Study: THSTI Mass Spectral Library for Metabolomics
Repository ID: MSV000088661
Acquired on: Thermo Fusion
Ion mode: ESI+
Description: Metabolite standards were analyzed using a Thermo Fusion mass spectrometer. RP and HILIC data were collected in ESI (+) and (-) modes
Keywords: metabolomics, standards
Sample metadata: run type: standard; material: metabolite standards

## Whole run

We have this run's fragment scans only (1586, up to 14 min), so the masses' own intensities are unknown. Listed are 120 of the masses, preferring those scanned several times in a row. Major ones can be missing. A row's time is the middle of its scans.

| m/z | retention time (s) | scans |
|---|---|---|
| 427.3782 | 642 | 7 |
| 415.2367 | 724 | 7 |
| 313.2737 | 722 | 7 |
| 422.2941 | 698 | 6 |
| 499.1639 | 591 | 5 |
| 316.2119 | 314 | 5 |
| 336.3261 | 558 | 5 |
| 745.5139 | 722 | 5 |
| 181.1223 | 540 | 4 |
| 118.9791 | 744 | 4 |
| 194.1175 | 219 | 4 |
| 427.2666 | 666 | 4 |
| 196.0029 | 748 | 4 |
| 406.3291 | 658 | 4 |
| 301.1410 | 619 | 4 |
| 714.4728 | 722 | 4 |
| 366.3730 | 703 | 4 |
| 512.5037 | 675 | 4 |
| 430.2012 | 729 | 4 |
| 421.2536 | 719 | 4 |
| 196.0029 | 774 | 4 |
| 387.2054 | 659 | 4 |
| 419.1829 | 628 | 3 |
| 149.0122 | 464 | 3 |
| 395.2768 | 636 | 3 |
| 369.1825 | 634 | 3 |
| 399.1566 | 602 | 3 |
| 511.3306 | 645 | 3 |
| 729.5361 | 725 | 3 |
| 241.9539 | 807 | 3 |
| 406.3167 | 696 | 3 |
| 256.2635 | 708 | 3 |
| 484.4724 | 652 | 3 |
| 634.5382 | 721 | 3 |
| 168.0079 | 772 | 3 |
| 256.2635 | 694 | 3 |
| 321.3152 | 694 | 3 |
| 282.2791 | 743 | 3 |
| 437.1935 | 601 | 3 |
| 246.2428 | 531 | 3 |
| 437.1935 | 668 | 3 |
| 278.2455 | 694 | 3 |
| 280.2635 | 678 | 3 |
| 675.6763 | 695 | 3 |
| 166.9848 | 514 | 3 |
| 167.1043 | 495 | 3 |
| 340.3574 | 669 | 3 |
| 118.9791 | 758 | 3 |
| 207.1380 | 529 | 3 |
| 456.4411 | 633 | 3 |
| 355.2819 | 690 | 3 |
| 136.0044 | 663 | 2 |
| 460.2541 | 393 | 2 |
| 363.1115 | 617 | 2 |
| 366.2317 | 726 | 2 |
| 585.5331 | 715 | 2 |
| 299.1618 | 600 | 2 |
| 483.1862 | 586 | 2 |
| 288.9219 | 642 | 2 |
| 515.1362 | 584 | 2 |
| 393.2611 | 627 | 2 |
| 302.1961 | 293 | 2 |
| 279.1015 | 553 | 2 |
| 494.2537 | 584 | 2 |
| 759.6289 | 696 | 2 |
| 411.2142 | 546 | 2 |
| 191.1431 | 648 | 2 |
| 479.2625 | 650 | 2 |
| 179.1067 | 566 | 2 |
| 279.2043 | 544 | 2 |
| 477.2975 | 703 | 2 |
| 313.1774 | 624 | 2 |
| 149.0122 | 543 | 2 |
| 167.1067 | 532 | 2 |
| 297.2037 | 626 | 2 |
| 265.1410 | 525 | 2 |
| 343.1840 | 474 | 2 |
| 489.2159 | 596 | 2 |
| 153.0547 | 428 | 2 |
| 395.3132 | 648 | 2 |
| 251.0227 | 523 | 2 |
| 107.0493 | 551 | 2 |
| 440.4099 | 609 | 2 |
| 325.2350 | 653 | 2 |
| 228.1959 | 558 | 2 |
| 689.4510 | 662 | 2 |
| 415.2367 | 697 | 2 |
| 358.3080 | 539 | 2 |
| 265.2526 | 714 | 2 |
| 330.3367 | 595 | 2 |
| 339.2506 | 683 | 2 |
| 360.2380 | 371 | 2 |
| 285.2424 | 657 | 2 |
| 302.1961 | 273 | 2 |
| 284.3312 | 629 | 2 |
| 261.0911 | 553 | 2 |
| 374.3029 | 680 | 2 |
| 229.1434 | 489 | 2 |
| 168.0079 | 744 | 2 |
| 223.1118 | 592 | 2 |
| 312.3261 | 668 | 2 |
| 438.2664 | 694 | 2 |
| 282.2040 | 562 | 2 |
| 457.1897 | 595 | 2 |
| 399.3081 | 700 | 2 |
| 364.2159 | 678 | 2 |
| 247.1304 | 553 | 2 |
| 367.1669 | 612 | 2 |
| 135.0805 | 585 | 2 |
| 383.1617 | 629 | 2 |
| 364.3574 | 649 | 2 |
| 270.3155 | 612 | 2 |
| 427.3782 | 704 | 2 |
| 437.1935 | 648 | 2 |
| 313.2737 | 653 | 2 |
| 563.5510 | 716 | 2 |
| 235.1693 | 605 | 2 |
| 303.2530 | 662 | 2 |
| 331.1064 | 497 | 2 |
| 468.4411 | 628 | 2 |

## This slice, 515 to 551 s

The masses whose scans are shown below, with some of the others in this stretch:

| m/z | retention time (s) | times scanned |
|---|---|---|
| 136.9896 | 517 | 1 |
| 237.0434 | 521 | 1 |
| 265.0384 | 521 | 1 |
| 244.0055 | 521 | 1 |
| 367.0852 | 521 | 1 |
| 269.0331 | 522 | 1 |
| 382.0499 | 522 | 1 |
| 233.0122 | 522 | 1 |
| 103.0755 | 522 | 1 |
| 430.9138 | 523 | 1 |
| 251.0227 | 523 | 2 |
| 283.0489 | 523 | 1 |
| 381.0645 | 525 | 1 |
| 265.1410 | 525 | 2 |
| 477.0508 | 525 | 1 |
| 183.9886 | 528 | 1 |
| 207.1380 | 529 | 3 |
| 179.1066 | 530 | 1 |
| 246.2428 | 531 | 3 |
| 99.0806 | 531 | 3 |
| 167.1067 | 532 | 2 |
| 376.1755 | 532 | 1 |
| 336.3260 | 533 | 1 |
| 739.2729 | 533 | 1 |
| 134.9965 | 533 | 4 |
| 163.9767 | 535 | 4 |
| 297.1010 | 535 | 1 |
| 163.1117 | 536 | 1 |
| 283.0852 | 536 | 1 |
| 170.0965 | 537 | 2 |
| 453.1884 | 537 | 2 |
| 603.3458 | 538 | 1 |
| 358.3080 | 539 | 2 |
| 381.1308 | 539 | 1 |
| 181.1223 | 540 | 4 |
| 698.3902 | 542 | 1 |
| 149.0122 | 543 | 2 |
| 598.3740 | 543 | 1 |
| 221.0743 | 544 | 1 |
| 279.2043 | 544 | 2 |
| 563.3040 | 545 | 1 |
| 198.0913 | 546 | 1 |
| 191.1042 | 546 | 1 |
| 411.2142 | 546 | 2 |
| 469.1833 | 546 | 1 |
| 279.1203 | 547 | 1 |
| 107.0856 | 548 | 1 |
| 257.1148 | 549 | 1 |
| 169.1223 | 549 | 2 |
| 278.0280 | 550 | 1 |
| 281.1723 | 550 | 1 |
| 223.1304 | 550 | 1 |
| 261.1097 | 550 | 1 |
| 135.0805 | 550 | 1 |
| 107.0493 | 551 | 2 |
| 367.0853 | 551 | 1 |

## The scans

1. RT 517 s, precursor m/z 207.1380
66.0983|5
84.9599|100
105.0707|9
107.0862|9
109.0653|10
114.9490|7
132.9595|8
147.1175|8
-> Assigned ions: 147.1175 C11H15+, 109.0653 C7H9O+, 107.0862 C8H11+, 105.0707 C8H9+. Best ion formula, uncertain: C13H19O2+. Some main peaks are unassigned, so the spectrum may be mixed.

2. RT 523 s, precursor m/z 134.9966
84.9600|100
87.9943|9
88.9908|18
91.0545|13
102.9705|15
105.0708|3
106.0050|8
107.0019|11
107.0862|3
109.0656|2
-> Likely calcium adduct ion: CaC2H7O4+.

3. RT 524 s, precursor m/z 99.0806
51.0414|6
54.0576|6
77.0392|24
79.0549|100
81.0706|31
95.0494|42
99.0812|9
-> Precursor loses H2O to 81.0706. Likely formula C6H10O ([M+H]+, ion C6H11O+).

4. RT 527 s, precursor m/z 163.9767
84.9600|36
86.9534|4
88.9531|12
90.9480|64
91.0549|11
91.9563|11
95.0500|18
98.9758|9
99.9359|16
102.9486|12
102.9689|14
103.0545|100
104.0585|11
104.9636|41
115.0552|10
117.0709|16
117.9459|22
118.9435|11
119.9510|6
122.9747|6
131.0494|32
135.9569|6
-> Reads as inorganic or metal-containing ion.

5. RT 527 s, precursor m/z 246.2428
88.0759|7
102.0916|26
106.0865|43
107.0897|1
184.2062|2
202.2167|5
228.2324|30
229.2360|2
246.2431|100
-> Fragments: 228.2324 C14H30NO+, 202.2167 C12H28NO+, 184.2062 C12H26N+. Ion formula C14H32NO2+; adduct and structure open.

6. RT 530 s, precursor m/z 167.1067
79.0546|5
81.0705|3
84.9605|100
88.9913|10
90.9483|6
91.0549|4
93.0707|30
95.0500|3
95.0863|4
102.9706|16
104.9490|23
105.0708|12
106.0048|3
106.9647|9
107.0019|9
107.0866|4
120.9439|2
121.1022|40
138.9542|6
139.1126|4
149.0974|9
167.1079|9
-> Precursor loses CH2O2 to 121.1022. Best ion formula, uncertain: C10H15O2+. A better scan would help confirm this. Some main peaks are unassigned, so the spectrum may be mixed.

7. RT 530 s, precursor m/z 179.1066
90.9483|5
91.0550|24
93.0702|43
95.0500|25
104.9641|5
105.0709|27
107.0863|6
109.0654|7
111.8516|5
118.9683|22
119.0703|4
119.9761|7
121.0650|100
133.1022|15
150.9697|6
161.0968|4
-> Peaks explained: 133.1022 C10H13+, 121.0650 C8H9O+, 105.0709 C8H9+, 95.0500 C6H7O+, 93.0702 C7H9+, 91.0550 C7H7+. Ion formula C11H15O2+; adduct and structure open.

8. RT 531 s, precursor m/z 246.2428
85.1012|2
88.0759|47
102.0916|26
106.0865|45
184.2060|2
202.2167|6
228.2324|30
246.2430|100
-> Ion formula C14H32NO2+; adduct and structure open.

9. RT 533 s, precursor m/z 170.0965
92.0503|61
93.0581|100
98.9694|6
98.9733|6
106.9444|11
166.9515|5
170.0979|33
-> Ion formula C12H12N+; adduct and structure open.

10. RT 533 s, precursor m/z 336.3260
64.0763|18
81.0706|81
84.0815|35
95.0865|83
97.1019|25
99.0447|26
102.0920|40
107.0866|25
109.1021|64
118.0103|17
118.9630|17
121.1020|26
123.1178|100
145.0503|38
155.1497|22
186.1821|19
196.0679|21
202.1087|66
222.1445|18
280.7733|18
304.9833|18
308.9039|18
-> Assigned ions: 123.1178 C9H15+, 95.0865 C7H11+. Best ion formula, uncertain: C22H42NO+.

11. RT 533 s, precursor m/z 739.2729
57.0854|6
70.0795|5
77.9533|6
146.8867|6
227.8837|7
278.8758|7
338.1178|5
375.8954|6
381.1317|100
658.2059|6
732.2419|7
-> Best ion formula, uncertain: C40H44NaO12+.

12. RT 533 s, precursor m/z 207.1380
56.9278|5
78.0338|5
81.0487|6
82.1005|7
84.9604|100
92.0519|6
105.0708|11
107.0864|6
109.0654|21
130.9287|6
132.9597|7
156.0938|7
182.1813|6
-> Fragments: 109.0654 C7H9O+, 105.0708 C8H9+. Likely formula C13H18O2 ([M+H]+, ion C13H19O2+). Some main peaks are unassigned, so the spectrum may be mixed.

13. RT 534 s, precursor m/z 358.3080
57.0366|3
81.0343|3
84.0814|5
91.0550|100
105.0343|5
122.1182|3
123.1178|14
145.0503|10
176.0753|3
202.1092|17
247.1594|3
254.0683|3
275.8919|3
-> Tentatively the lipid FA 22:2 amide (C22H41NO, [M+Na]+). Another ion of the same compound would help confirm this.

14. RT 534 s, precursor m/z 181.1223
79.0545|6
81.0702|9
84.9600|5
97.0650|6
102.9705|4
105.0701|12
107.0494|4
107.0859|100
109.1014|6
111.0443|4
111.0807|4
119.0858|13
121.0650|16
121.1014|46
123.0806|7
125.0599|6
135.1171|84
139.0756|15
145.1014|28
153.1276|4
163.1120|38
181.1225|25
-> Neutral losses: CH2O2 (formic acid (or H2O + CO)) to 135.1171, C3H6O2 (methyl acetate or propionic acid) to 107.0859. Formula C11H16O2, ion [M+H]+. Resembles Dihydroactinidiolide (CC1(C)CCCC2(C)OC(=O)C=C12) but not peak for peak; possibly an isomer.

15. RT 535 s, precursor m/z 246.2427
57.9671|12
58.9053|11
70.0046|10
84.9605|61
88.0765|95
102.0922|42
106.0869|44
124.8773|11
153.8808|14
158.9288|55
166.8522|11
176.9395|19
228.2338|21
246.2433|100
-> Precursor loses H2O to 228.2338. Peaks explained: 106.0869 C4H12NO2+, 102.0922 C5H12NO+, 88.0765 C4H10NO+. Ion formula C14H32NO2+; adduct and structure open.

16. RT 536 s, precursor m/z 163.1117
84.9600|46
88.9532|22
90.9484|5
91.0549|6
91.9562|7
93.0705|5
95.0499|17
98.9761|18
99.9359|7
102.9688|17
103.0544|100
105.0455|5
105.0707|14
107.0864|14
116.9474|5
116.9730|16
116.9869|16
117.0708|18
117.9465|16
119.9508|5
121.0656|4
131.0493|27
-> Precursor loses C2H6O to 117.0708, C5H8 to 95.0499. Fragments: 117.0708 C9H9+, 107.0864 C8H11+, 105.0707 C8H9+, 103.0544 C8H7+, 95.0499 C6H7O+, 91.0549 C7H7+. Likely formula C11H14O ([M+H]+, ion C11H15O+). Some main peaks are unassigned, so the spectrum may be mixed.

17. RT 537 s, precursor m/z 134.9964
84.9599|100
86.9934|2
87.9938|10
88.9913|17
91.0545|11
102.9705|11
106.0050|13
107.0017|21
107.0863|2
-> Likely calcium adduct ion: CaC2H7O4+.

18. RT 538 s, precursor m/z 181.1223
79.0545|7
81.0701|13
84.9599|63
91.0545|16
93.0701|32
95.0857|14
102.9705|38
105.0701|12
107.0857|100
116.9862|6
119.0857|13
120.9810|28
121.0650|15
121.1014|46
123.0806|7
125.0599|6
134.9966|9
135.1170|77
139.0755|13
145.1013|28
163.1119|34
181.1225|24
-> Precursor loses H2O to 163.1119, 2 H2O to 145.1013, CH2O2 to 135.1170, C2H4O2 to 121.1014. Fragment formulas: 163.1119 C11H15O+, 145.1013 C11H13+, 135.1170 C10H15+, 121.1014 C9H13+, 107.0857 C8H11+, 93.0701 C7H9+. Tentatively Dihydroactinidiolide, CC1(C)CCCC2(C)OC(=O)C=C12 (C11H16O2, [M+H]+).
Ranked candidates for C11H16O2 [M+H]+:
- Dihydroactinidiolide, CC1(C)CCCC2(C)OC(=O)C=C12 0.57
- 6,6,8-trimethyl-2-oxabicyclo[3.3.1]non-7-en-3-one, CC1=CC(C)(C)C2CC(=O)OC1C2 0.05
- CC1=C(C)C2(C)CC(=O)OC2(C)C1 0.03
- 2-(3,3-dimethyl-2-bicyclo[2.2.1]heptanylidene)acetic acid, CC1(C)C(=CC(=O)O)C2CCC1C2 0.03
- something else 0.32

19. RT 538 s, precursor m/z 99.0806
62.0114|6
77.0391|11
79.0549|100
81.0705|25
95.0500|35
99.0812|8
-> Precursor loses H2O to 81.0705. Likely formula C6H10O ([M+H]+, ion C6H11O+).

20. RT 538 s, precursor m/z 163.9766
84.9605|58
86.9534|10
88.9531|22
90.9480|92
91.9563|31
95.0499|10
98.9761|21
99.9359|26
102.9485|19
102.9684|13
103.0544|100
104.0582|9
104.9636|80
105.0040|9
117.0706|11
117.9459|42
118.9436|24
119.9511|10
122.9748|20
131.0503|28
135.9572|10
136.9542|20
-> Reads as inorganic or metal-containing ion.

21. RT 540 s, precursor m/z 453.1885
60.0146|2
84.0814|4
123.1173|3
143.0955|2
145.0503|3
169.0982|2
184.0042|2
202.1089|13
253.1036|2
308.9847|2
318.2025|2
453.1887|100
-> Fragments with one fitting formula: 145.0503 C6H9O4+, 123.1173 C9H15+, 84.0814 C5H10N+. Commonly read as 84.0814 (lysine or pipecolate immonium), though other structures fit. Formula: undetermined. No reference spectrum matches.

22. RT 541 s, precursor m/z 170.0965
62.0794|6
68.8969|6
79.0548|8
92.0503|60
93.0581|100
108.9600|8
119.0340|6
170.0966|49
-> Fragment formulas: 92.0503 C6H6N+, 79.0548 C6H7+. Ion formula C12H12N+; adduct and structure open.

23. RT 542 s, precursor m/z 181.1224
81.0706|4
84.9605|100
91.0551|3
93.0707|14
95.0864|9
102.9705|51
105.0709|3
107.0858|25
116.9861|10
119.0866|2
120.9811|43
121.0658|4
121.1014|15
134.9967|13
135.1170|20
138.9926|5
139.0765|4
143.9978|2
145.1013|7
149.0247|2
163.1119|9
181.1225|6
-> Precursor loses CH2O2 to 135.1170, C2H4O2 to 121.1014. Fragment formulas: 135.1170 C10H15+, 107.0858 C8H11+. Tentatively Dihydroactinidiolide, CC1(C)CCCC2(C)OC(=O)C=C12 (C11H16O2, [M+H]+). Some main peaks are unassigned, so the spectrum may be mixed.

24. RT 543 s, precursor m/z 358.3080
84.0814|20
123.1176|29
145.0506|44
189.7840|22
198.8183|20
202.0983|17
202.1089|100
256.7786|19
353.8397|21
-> Ion formula C22H41NNaO+; adduct and structure open. Another ion of the same compound would help confirm this.

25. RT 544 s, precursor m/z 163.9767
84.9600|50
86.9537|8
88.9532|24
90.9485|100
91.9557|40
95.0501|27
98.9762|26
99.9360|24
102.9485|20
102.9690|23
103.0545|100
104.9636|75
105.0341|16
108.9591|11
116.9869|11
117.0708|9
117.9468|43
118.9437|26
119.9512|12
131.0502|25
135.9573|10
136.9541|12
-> Reads as inorganic or metal-containing ion.

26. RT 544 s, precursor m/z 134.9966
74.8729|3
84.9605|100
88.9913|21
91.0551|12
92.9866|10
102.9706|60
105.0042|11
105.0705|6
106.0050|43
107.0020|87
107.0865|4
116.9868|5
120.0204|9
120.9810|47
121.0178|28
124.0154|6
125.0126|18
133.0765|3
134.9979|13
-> Likely calcium adduct ion: CaC2H7O4+.

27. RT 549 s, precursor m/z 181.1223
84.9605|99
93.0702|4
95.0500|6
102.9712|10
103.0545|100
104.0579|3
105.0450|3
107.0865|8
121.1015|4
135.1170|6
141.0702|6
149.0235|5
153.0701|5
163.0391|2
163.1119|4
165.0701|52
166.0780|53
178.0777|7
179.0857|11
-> Assigned product ions: 135.1170 C10H15+, 107.0865 C8H11+, 103.0545 C8H7+, 95.0500 C6H7O+. Likely formula C11H16O2 ([M+H]+, ion C11H17O2+). Some main peaks are unassigned, so the spectrum may be mixed.

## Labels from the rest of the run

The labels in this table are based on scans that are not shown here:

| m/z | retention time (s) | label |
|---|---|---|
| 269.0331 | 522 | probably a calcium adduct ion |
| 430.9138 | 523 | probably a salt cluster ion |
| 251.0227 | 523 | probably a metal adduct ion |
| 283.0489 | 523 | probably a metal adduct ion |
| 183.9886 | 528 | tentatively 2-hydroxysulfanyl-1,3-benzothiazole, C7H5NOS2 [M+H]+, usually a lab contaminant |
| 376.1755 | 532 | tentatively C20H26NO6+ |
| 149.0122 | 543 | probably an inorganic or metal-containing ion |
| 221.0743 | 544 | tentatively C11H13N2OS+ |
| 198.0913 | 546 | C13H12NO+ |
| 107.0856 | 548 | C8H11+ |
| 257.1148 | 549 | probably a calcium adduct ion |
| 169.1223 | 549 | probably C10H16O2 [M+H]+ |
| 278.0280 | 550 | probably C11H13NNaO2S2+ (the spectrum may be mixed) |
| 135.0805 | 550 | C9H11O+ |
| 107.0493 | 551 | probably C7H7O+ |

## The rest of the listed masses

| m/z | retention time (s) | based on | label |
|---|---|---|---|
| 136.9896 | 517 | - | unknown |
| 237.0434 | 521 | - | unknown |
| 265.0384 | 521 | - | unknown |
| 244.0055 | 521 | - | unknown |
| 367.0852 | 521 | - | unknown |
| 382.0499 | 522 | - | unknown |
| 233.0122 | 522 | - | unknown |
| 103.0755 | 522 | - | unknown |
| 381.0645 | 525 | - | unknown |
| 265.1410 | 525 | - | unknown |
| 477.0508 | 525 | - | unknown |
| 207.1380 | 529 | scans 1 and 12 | probably C13H18O2 [M+H]+ (the spectrum may be mixed) |
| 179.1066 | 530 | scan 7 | C11H15O2+ |
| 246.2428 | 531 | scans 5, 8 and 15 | C14H32NO2+ |
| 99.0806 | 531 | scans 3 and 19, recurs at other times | probably C6H10O [M+H]+ (perhaps background, or a peak's tail) |
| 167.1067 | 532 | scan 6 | tentatively C10H15O2+ (the spectrum may be mixed) |
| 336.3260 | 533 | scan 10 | tentatively C22H42NO+ |
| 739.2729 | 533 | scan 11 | tentatively C40H44NaO12+ |
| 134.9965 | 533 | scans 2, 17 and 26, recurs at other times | probably a calcium adduct ion (perhaps background, or a peak's tail) |
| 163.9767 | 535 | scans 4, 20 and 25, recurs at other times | probably an inorganic or metal-containing ion (perhaps background, or a peak's tail) |
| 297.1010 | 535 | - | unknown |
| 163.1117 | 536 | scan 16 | probably C11H14O [M+H]+ (the spectrum may be mixed) |
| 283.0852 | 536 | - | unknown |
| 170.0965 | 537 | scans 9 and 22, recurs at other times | C12H12N+ (perhaps background, or a peak's tail) |
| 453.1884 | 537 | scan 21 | unknown |
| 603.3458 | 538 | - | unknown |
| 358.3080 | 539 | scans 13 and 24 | tentatively FA 22:2 amide, C22H41NO [M+Na]+, usually a lab contaminant |
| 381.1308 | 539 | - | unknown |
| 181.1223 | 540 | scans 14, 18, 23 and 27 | tentatively Dihydroactinidiolide or an isomer, C11H16O2 [M+H]+ |
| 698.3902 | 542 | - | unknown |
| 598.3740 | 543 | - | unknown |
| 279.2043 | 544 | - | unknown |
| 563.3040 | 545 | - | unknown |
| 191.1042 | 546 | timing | probably [M+Na]+ of the molecule that gives 169.1223 (C10H16O2) |
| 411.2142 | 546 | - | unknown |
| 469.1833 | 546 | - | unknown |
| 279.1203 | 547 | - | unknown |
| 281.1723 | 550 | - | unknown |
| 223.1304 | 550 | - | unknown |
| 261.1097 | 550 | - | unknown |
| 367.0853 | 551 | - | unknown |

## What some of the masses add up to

- At 549 s, 2 masses probably come from one molecule, C10H16O2: 169.1223 [M+H]+ and 191.1042 [M+Na]+.